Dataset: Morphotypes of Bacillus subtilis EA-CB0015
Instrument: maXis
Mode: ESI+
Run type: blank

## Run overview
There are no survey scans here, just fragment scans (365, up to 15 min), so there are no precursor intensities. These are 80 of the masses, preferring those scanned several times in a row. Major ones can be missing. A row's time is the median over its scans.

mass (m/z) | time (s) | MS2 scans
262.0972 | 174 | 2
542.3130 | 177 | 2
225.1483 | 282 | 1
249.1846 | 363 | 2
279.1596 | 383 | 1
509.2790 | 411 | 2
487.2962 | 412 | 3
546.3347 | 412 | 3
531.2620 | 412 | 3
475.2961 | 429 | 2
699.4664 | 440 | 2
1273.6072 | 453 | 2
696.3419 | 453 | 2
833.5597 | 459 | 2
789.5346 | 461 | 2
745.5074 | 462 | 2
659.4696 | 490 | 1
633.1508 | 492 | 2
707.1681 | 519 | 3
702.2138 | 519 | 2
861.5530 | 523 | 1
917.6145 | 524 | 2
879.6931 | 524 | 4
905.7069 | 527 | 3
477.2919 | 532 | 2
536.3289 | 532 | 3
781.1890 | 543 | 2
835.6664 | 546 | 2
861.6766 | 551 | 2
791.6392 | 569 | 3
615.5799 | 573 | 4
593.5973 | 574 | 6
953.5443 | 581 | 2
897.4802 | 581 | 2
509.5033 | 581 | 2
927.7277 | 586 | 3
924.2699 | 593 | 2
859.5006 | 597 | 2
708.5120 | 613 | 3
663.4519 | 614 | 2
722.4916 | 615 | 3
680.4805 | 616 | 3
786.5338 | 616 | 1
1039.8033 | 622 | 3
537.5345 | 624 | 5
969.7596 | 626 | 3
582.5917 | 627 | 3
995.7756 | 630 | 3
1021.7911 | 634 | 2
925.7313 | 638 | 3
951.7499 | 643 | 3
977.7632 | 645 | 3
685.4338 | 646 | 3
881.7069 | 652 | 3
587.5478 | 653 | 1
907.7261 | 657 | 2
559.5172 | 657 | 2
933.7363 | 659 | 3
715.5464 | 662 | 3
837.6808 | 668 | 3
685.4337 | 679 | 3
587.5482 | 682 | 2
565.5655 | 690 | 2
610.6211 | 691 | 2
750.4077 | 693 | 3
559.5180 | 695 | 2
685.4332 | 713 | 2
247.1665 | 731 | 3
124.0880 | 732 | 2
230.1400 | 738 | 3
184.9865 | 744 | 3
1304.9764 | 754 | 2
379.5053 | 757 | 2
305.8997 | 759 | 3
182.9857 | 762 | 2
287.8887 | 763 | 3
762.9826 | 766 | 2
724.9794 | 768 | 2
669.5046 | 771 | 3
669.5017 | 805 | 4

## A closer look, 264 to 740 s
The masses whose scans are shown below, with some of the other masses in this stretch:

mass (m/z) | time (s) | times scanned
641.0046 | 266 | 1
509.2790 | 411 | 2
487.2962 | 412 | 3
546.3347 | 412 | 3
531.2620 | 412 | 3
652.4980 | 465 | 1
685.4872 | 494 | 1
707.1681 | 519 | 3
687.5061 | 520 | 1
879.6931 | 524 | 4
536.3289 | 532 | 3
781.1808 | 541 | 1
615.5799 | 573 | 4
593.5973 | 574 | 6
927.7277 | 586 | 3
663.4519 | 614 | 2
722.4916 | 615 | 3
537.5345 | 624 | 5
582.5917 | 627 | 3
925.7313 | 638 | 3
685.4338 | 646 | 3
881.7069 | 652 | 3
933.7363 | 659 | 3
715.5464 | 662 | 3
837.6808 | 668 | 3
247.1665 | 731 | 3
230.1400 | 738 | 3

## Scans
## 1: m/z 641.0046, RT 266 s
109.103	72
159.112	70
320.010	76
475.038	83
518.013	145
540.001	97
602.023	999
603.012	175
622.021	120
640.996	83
Fragments with one fitting formula: 109.103 C8H13+.

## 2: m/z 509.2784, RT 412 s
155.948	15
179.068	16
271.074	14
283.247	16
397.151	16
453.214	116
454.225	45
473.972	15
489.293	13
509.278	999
[M+Na]+ of C29H43O4P; best candidate, uncertain: CC(C)(C)c1cc2c(c(C(C)(C)C)c1)OP(=O)(O)Oc1c(cc(C(C)(C)C)cc1C(C)(C)C)C2. This ion alone may not settle the call.
Assigned peaks:
  453.214 C25H35NaO4P+ loss of C4H8
  509.278 precursor

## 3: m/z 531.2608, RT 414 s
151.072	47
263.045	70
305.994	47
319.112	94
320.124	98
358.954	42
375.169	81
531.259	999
Appears at about the same time as scan 2, and the two masses fit one molecule, C29H43O4P, as [M+Na]+ there and [M+2Na-H]+ here. Going by this scan only: C33H34F3N2O+ fits the precursor's mass; [M+H]+ of C33H33F3N2O. Structure not assigned.
Assigned peaks:
  151.072 C7H10F3+
  263.045 C13H6F3N2O+
  319.112 C24H15O+
  531.259 precursor

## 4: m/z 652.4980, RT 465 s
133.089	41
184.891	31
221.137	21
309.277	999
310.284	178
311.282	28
Tentatively CCCCCCCCC=CCCCCCCCC(=O)OCCOCCOCCOCCOCCOCCOCCOCCO or a related isomer (C34H66O10, [M+NH4]+). Class: Fatty Acyls.
Assigned peaks:
  309.277 C20H37O2+

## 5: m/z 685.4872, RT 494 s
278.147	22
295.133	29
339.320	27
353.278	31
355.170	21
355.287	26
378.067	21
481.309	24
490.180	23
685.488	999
Best ion formula, uncertain: C36H70NaO10+. This ion alone may not settle the call.

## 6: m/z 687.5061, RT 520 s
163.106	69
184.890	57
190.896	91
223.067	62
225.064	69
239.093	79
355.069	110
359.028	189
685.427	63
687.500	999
Best ion formula, uncertain: C36H72NaO10+. This scan alone may not settle the call.

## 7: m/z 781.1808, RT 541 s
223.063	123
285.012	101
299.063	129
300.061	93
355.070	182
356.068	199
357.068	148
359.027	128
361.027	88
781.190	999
Reads as siloxane background ion. This scan alone may not settle the call.

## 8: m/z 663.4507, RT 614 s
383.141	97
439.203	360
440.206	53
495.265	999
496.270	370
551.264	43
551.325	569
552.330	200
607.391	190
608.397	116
[M+H]+ of Tris(2,4-di-tert-butylphenyl)phosphate (C42H63O4P); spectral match. CC(C)(C)c1ccc(OP(=O)(Oc2ccc(C(C)(C)C)cc2C(C)(C)C)Oc2ccc(C(C)(C)C)cc2C(C)(C)C)c(C(C)(C)C)c1. (Organic phosphoric acids and derivatives).
Assigned peaks:
  383.141 C22H24O4P+
  439.203 C26H32O4P+
  495.265 C30H40O4P+
  551.325 C34H48O4P+
  607.391 C38H56O4P+ loss of C4H8

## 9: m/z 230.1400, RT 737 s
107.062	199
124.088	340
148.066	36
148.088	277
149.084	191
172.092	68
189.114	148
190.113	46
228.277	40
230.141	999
Ion formula C12H16N5+; adduct and structure open. Class: Diazines.
Assigned peaks:
  107.062 C6H7N2+
  124.088 C6H10N3+
  148.088 C8H10N3+ loss of C4H6N2
  149.084 C7H9N4+ loss of C5H7N
  189.114 C10H13N4+ loss of C2H3N
  230.141 precursor

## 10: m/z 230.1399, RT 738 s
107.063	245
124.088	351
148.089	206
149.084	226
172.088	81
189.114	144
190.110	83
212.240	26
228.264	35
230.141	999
Ion formula C12H16N5+; adduct and structure open. Class: Diazines.
Assigned peaks:
  124.088 C6H10N3+
  149.084 C7H9N4+ loss of C5H7N
  172.088 C10H10N3+ loss of C2H6N2
  189.114 C10H13N4+ loss of C2H3N
  190.110 C9H12N5+ loss of C3H4
  230.141 precursor

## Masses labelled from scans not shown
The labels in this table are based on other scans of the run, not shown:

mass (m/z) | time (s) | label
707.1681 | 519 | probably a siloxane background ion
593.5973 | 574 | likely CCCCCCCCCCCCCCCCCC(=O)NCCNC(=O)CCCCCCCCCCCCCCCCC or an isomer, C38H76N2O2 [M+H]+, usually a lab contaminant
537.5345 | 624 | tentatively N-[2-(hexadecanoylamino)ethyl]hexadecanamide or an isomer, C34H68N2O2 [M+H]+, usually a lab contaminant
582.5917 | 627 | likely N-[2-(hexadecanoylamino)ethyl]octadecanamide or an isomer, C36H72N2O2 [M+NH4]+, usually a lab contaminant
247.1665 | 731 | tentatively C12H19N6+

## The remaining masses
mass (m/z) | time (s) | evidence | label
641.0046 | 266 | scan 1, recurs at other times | unknown (perhaps background, or a peak's tail)
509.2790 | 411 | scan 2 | tentatively CC(C)(C)c1cc2c(c(C(C)(C)C)c1)OP(=O)(O)Oc1c(cc(C(C)(C)C)cc1C(C)(C)C)C2, C29H43O4P [M+Na]+, usually a lab contaminant
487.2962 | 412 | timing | probably [M+H]+ of the molecule that gives 509.2790 (C29H43O4P), usually a lab contaminant
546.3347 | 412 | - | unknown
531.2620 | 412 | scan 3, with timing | probably C33H33F3N2O [M+H]+, though it may just be [M+2Na-H]+ of the molecule that gives 509.2790 (C29H43O4P), usually a lab contaminant
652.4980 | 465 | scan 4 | tentatively CCCCCCCCC=CCCCCCCCC(=O)OCCOCCOCCOCCOCCOCCOCCOCCO or an isomer, C34H66O10 [M+NH4]+, usually a lab contaminant
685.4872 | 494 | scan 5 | tentatively C36H70NaO10+
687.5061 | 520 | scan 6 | tentatively C36H72NaO10+
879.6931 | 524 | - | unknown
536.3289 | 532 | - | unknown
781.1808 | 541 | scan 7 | probably a siloxane background ion
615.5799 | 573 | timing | probably [M+Na]+ of the molecule that gives 593.5973 (C38H76N2O2), usually a lab contaminant
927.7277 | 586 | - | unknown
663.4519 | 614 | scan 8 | putatively Tris(2,4-di-tert-butylphenyl)phosphate, C42H63O4P [M+H]+, usually a lab contaminant
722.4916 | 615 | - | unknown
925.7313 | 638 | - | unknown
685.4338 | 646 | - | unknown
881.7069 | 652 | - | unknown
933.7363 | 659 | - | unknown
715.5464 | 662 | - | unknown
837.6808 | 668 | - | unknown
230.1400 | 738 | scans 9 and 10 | C12H16N5+

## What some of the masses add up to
- At 411 s, 2 masses probably come from one molecule, tentatively CC(C)(C)c1cc2c(c(C(C)(C)C)c1)OP(=O)(O)Oc1c(cc(C(C)(C)C)cc1C(C)(C)C)C2 (C29H43O4P), usually a lab contaminant: 509.2790 [M+Na]+ and 487.2962 [M+H]+.
- At 574 s, 2 masses probably come from one molecule, likely CCCCCCCCCCCCCCCCCC(=O)NCCNC(=O)CCCCCCCCCCCCCCCCC or an isomer (C38H76N2O2), usually a lab contaminant: 593.5973 [M+H]+ and 615.5799 [M+Na]+.